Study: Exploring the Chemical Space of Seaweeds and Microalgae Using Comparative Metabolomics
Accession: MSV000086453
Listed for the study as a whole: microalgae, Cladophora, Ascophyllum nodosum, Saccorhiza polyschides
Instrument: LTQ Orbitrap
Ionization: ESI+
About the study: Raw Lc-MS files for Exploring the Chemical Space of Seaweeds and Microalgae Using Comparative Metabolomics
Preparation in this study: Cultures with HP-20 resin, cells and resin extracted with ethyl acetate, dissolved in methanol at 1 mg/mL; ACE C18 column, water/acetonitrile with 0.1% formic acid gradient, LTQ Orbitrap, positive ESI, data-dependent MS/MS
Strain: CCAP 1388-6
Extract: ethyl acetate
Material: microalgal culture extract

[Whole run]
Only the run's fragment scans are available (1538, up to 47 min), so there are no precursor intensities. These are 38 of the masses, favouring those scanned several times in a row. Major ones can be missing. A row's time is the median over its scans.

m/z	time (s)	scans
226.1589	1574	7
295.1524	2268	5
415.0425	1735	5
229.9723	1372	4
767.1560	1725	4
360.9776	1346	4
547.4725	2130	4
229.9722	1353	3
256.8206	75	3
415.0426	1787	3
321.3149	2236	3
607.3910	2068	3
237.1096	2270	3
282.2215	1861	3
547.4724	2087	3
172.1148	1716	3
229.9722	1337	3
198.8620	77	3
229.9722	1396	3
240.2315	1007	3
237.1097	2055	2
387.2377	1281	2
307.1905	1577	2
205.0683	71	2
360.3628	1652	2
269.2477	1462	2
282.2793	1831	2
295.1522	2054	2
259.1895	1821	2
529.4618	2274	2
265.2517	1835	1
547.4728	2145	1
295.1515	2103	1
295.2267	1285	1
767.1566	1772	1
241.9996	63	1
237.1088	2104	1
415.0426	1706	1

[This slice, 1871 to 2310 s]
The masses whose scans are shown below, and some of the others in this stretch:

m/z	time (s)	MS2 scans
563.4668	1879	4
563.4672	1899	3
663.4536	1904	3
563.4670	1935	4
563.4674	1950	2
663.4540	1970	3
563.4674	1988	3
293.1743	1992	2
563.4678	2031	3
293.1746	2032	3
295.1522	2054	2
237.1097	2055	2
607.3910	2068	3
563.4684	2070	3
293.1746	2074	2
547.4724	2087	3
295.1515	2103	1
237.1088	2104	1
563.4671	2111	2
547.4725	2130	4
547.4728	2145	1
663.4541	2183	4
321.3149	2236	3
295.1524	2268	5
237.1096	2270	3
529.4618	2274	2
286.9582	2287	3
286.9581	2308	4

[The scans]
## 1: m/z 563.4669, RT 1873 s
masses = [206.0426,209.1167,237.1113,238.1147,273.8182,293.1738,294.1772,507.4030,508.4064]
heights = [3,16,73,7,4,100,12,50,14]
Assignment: Best ion formula, uncertain: C35H63O5+.
Peaks:
m/z 209.1167 C12H17O3+
m/z 237.1113 C13H17O4+
m/z 293.1738 C17H25O4+
m/z 507.4030 C31H55O5+ loss of C4H8

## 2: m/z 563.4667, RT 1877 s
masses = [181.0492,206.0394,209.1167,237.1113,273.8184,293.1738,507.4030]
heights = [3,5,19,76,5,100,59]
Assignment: Best ion formula, uncertain: C35H63O5+.
Peaks:
m/z 209.1167 C12H17O3+
m/z 237.1113 C13H17O4+
m/z 293.1738 C17H25O4+
m/z 507.4030 C31H55O5+ loss of C4H8

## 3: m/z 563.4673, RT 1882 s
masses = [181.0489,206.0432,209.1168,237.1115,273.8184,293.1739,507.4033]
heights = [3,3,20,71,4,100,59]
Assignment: Best ion formula, uncertain: C35H63O5+.
Peaks:
m/z 209.1168 C12H17O3+
m/z 237.1115 C13H17O4+
m/z 293.1739 C17H25O4+
m/z 507.4033 C31H55O5+ loss of C4H8

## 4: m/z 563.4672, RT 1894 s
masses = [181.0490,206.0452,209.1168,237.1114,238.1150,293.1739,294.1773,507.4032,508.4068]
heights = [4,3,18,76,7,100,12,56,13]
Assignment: Best ion formula, uncertain: C35H63O5+.
Peaks:
m/z 209.1168 C12H17O3+
m/z 237.1114 C13H17O4+
m/z 293.1739 C17H25O4+
m/z 507.4032 C31H55O5+ loss of C4H8

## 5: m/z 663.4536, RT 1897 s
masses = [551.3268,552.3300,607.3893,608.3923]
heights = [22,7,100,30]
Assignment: Likely Tris(2,4-di-tert-butylphenyl)phosphate, CC(C)(C)c1ccc(OP(=O)(Oc2ccc(C(C)(C)C)cc2C(C)(C)C)Oc2ccc(C(C)(C)C)cc2C(C)(C)C)c(C(C)(C)C)c1 or a close isomer (C42H63O4P, [M+H]+). Likely class: Organic phosphoric acids and derivatives.
Peaks:
m/z 551.3268 C34H48O4P+
m/z 607.3893 C38H56O4P+ loss of C4H8
Possible structures for C42H63O4P [M+H]+ (probability):
Tris(2,4-di-tert-butylphenyl)phosphate, CC(C)(C)c1ccc(OP(=O)(Oc2ccc(C(C)(C)C)cc2C(C)(C)C)Oc2ccc(C(C)(C)C)cc2C(C)(C)C)c(C(C)(C)C)c1 (0.43)
not listed (0.57)

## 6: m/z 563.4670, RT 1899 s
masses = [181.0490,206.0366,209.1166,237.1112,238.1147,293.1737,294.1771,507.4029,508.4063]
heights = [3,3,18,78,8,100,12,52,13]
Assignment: Best ion formula, uncertain: C35H63O5+.
Peaks:
m/z 209.1166 C12H17O3+
m/z 237.1112 C13H17O4+
m/z 507.4029 C31H55O5+ loss of C4H8

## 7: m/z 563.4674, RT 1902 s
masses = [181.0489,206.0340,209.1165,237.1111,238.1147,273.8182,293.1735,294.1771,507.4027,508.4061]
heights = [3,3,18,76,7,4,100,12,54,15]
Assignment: Best ion formula, uncertain: C35H63O5+.

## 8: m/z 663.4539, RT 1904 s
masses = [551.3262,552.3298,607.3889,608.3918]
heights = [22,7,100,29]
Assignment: The ion is C42H64O4P+.

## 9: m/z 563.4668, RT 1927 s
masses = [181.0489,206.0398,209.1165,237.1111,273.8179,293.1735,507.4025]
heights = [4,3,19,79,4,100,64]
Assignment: Best ion formula, uncertain: C35H63O5+.

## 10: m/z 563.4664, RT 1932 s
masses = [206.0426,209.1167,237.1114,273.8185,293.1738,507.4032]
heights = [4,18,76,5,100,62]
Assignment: Best ion formula, uncertain: C35H63O5+.
Peaks:
m/z 209.1167 C12H17O3+
m/z 237.1114 C13H17O4+
m/z 293.1738 C17H25O4+
m/z 507.4032 C31H55O5+ loss of C4H8

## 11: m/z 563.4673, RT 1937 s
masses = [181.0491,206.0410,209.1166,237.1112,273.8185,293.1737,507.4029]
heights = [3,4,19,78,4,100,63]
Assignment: Best ion formula, uncertain: C35H63O5+.
Peaks:
m/z 209.1166 C12H17O3+
m/z 237.1112 C13H17O4+
m/z 507.4029 C31H55O5+ loss of C4H8

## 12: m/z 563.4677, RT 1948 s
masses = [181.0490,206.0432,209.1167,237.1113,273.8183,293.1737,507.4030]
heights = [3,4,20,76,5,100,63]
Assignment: Best ion formula, uncertain: C35H63O5+.
Peaks:
m/z 209.1167 C12H17O3+
m/z 237.1113 C13H17O4+
m/z 293.1737 C17H25O4+
m/z 507.4030 C31H55O5+ loss of C4H8

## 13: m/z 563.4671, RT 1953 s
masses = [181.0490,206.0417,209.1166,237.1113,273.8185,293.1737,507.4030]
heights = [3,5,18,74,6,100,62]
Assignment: Best ion formula, uncertain: C35H63O5+.
Peaks:
m/z 209.1166 C12H17O3+
m/z 237.1113 C13H17O4+
m/z 293.1737 C17H25O4+
m/z 507.4030 C31H55O5+ loss of C4H8

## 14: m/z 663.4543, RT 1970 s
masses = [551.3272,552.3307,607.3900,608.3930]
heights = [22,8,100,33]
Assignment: Likely Tris(2,4-di-tert-butylphenyl)phosphate, CC(C)(C)c1ccc(OP(=O)(Oc2ccc(C(C)(C)C)cc2C(C)(C)C)Oc2ccc(C(C)(C)C)cc2C(C)(C)C)c(C(C)(C)C)c1 or a close isomer (C42H63O4P, [M+H]+). Likely class: Organic phosphoric acids and derivatives.
Peaks:
m/z 551.3272 C34H48O4P+
m/z 607.3900 C38H56O4P+ loss of C4H8
Possible structures for C42H63O4P [M+H]+ (probability):
Tris(2,4-di-tert-butylphenyl)phosphate, CC(C)(C)c1ccc(OP(=O)(Oc2ccc(C(C)(C)C)cc2C(C)(C)C)Oc2ccc(C(C)(C)C)cc2C(C)(C)C)c(C(C)(C)C)c1 (0.43)
not listed (0.57)

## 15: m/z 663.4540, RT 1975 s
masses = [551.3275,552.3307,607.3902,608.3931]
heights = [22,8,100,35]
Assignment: Likely Tris(2,4-di-tert-butylphenyl)phosphate, CC(C)(C)c1ccc(OP(=O)(Oc2ccc(C(C)(C)C)cc2C(C)(C)C)Oc2ccc(C(C)(C)C)cc2C(C)(C)C)c(C(C)(C)C)c1 or a close isomer (C42H63O4P, [M+H]+).
Peaks:
m/z 551.3275 C34H48O4P+
m/z 607.3902 C38H56O4P+ loss of C4H8
Possible structures for C42H63O4P [M+H]+ (probability):
Tris(2,4-di-tert-butylphenyl)phosphate, CC(C)(C)c1ccc(OP(=O)(Oc2ccc(C(C)(C)C)cc2C(C)(C)C)Oc2ccc(C(C)(C)C)cc2C(C)(C)C)c(C(C)(C)C)c1 (0.43)
not listed (0.57)

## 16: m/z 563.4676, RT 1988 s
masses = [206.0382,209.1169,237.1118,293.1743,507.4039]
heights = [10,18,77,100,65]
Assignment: Best ion formula, uncertain: C35H63O5+.
Peaks:
m/z 209.1169 C12H17O3+
m/z 237.1118 C13H17O4+
m/z 293.1743 C17H25O4+
m/z 507.4039 C31H55O5+ loss of C4H8

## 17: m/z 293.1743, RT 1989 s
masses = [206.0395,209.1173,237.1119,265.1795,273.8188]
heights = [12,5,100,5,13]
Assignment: Neutral losses: C4H8 to 237.1119. Formula candidates: C17H25O4+, score 0.12.

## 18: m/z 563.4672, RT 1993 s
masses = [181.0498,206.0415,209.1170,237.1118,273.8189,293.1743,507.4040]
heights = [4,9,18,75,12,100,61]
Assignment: Best ion formula, uncertain: C35H63O5+.
Peaks:
m/z 209.1170 C12H17O3+
m/z 237.1118 C13H17O4+
m/z 293.1743 C17H25O4+
m/z 507.4040 C31H55O5+ loss of C4H8

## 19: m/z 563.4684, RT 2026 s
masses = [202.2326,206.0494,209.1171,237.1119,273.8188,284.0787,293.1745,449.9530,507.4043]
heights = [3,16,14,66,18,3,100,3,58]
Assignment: Formula candidates: C35H63O5+, score 0.21.

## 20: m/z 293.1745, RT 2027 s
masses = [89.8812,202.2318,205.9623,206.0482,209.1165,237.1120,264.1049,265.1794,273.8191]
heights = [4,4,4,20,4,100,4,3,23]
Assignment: Best ion formula, uncertain: C17H25O4+.
Peaks:
m/z 237.1120 C13H17O4+ loss of C4H8

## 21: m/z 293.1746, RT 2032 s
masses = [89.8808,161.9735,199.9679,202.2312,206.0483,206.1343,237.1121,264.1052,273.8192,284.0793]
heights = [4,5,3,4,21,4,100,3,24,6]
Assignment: Best ion formula, uncertain: C17H25O4+. This scan alone may not settle the call.
Peaks:
m/z 237.1121 C13H17O4+ loss of C4H8

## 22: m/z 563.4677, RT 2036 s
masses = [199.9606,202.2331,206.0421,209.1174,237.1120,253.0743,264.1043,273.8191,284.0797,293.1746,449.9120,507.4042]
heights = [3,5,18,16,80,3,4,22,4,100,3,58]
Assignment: Neutral losses: C4H8 to 507.4042. Formula candidates: C35H63O5+, score 0.52. The first would be C35H62O5 as [M+H]+. Assuming C35H63O5+: assigned product ions: 507.4042 C31H55O5+, 293.1746 C17H25O4+, 237.1120 C13H17O4+, 209.1174 C12H17O3+.

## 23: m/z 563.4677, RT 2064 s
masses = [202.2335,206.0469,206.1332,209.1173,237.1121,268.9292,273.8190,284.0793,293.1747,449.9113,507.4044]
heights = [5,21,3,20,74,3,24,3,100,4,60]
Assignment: Best ion formula, uncertain: C35H63O5+.
Peaks:
m/z 209.1173 C12H17O3+
m/z 237.1121 C13H17O4+
m/z 293.1747 C17H25O4+
m/z 507.4044 C31H55O5+ loss of C4H8

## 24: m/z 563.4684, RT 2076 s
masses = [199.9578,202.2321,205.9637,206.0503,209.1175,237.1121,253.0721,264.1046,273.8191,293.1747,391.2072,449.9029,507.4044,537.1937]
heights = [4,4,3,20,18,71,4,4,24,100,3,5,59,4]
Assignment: Formula candidates: C35H63O5+, score 0.13.

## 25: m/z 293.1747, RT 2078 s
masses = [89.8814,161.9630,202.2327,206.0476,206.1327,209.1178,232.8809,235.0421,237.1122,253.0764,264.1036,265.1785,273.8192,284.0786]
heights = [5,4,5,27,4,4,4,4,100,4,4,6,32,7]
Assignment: Likely formula C17H24O4 ([M+H]+, ion C17H25O4+).
Peaks:
m/z 209.1178 C12H17O3+ loss of C5H8O
m/z 237.1122 C13H17O4+ loss of C4H8

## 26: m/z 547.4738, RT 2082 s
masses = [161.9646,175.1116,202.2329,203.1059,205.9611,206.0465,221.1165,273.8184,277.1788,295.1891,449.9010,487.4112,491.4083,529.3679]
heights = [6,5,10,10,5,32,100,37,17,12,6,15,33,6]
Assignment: The ion is C35H63O4+.
Peaks:
m/z 175.1116 C12H15O+
m/z 203.1059 C13H15O2+
m/z 221.1165 C13H17O3+
m/z 277.1788 C17H25O3+
m/z 491.4083 C31H55O4+ loss of C4H8

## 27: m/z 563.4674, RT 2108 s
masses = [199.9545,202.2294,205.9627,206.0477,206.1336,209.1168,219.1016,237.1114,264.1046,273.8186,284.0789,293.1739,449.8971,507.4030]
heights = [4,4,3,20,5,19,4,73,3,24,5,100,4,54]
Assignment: Best ion formula, uncertain: C35H63O5+. The call may need more than this one scan.
Peaks:
m/z 209.1168 C12H17O3+
m/z 237.1114 C13H17O4+
m/z 293.1739 C17H25O4+
m/z 507.4030 C31H55O5+ loss of C4H8

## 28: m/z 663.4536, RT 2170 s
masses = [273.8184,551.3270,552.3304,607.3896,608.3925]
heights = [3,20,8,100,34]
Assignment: Likely Tris(2,4-di-tert-butylphenyl)phosphate, CC(C)(C)c1ccc(OP(=O)(Oc2ccc(C(C)(C)C)cc2C(C)(C)C)Oc2ccc(C(C)(C)C)cc2C(C)(C)C)c(C(C)(C)C)c1 or a close isomer (C42H63O4P, [M+H]+). Likely class: Organic phosphoric acids and derivatives.
Peaks:
m/z 551.3270 C34H48O4P+
m/z 607.3896 C38H56O4P+ loss of C4H8
Possible structures for C42H63O4P [M+H]+ (probability):
Tris(2,4-di-tert-butylphenyl)phosphate, CC(C)(C)c1ccc(OP(=O)(Oc2ccc(C(C)(C)C)cc2C(C)(C)C)Oc2ccc(C(C)(C)C)cc2C(C)(C)C)c(C(C)(C)C)c1 (0.43)
not listed (0.57)

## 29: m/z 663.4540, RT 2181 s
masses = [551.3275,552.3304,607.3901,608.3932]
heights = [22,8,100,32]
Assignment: Likely Tris(2,4-di-tert-butylphenyl)phosphate, CC(C)(C)c1ccc(OP(=O)(Oc2ccc(C(C)(C)C)cc2C(C)(C)C)Oc2ccc(C(C)(C)C)cc2C(C)(C)C)c(C(C)(C)C)c1 or a close isomer (C42H63O4P, [M+H]+). Likely class: Organic phosphoric acids and derivatives.
Peaks:
m/z 551.3275 C34H48O4P+
m/z 607.3901 C38H56O4P+ loss of C4H8
Possible structures for C42H63O4P [M+H]+ (probability):
Tris(2,4-di-tert-butylphenyl)phosphate, CC(C)(C)c1ccc(OP(=O)(Oc2ccc(C(C)(C)C)cc2C(C)(C)C)Oc2ccc(C(C)(C)C)cc2C(C)(C)C)c(C(C)(C)C)c1 (0.43)
not listed (0.57)

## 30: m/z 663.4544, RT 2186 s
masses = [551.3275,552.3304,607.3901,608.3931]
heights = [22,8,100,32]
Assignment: Likely Tris(2,4-di-tert-butylphenyl)phosphate, CC(C)(C)c1ccc(OP(=O)(Oc2ccc(C(C)(C)C)cc2C(C)(C)C)Oc2ccc(C(C)(C)C)cc2C(C)(C)C)c(C(C)(C)C)c1 or a close isomer (C42H63O4P, [M+H]+). Likely class: Organic phosphoric acids and derivatives.
Peaks:
m/z 551.3275 C34H48O4P+
m/z 607.3901 C38H56O4P+ loss of C4H8
Possible structures for C42H63O4P [M+H]+ (probability):
Tris(2,4-di-tert-butylphenyl)phosphate, CC(C)(C)c1ccc(OP(=O)(Oc2ccc(C(C)(C)C)cc2C(C)(C)C)Oc2ccc(C(C)(C)C)cc2C(C)(C)C)c(C(C)(C)C)c1 (0.43)
not listed (0.57)

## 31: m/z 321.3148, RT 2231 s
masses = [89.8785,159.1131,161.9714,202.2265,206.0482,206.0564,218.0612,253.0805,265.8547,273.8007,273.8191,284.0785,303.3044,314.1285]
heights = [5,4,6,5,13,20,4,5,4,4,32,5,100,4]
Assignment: Best ion formula, uncertain: C22H41O+. This ion alone may not settle the call.
Peaks:
m/z 303.3044 C22H39+ loss of H2O

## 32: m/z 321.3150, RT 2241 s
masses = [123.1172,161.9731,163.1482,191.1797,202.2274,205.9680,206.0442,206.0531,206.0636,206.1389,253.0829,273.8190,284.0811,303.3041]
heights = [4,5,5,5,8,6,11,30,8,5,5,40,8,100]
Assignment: Best ion formula, uncertain: C22H41O+. This ion alone may not settle the call.
Peaks:
m/z 123.1172 C9H15+
m/z 163.1482 C12H19+
m/z 191.1797 C14H23+
m/z 303.3041 C22H39+ loss of H2O

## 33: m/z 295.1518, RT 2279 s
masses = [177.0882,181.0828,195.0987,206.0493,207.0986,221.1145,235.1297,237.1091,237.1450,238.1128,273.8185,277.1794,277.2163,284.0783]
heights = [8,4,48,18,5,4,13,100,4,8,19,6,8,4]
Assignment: Neutral losses: C2H4O2 to 235.1297.

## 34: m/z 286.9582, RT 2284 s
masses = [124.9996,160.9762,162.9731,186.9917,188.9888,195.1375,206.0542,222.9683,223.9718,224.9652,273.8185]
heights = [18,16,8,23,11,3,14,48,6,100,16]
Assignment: Best ion formula, uncertain: C6H13Cl3O4P+. What was isolated is the M+2 isotope of that ion.

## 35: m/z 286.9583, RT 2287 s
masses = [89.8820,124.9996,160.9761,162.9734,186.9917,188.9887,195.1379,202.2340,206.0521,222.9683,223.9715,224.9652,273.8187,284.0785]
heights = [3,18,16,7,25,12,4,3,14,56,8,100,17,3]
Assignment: Best ion formula, uncertain: C6H13Cl3O4P+. What was isolated is the M+2 isotope of that ion.

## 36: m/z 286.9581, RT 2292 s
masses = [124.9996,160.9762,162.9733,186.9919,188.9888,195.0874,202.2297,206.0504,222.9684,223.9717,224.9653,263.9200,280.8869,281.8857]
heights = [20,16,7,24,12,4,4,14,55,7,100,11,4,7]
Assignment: Likely inorganic or metal-containing ion.

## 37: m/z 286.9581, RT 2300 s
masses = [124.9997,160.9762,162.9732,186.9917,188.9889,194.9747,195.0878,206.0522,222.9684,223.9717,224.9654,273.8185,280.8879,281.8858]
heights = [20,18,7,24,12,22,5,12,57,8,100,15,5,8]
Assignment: Best ion formula, uncertain: C6H13Cl3O4P+. What was isolated is the M+2 isotope of that ion.

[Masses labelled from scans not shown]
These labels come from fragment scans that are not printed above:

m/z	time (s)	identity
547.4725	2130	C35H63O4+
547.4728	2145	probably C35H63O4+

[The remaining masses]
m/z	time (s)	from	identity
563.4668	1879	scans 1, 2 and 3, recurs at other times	tentatively C35H63O5+ (perhaps background, or a peak's tail)
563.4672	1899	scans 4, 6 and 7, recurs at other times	tentatively C35H63O5+ (perhaps background, or a peak's tail)
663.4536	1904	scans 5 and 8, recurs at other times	likely Tris(2,4-di-tert-butylphenyl)phosphate or an isomer, C42H63O4P [M+H]+, usually a lab contaminant (perhaps background, or a peak's tail)
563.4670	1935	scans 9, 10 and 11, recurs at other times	tentatively C35H63O5+ (perhaps background, or a peak's tail)
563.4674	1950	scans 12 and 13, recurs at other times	tentatively C35H63O5+ (perhaps background, or a peak's tail)
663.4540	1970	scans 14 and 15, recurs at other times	likely Tris(2,4-di-tert-butylphenyl)phosphate or an isomer, C42H63O4P [M+H]+, usually a lab contaminant (perhaps background, or a peak's tail)
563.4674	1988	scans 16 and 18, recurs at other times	tentatively C35H63O5+ (perhaps background, or a peak's tail)
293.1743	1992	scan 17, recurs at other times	unknown (perhaps background, or a peak's tail)
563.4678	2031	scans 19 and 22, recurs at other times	unknown (perhaps background, or a peak's tail)
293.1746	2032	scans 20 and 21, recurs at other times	tentatively C17H25O4+ (perhaps background, or a peak's tail)
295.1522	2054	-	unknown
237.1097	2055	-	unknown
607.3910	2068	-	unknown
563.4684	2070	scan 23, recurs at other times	tentatively C35H63O5+ (perhaps background, or a peak's tail)
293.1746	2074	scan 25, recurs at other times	probably C17H24O4 [M+H]+ (perhaps background, or a peak's tail)
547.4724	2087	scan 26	C35H63O4+
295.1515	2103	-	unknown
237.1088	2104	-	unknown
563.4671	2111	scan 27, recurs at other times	tentatively C35H63O5+ (perhaps background, or a peak's tail)
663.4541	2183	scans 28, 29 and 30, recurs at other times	likely Tris(2,4-di-tert-butylphenyl)phosphate or an isomer, C42H63O4P [M+H]+, usually a lab contaminant (perhaps background, or a peak's tail)
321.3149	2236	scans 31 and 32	tentatively C22H41O+
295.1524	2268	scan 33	unknown
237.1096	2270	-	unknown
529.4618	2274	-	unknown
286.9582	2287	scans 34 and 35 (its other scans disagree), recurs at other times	perhaps an isotope peak of C6H13Cl3O4P+ (perhaps background, or a peak's tail)
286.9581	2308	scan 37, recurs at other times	perhaps an isotope peak of C6H13Cl3O4P+ (perhaps background, or a peak's tail)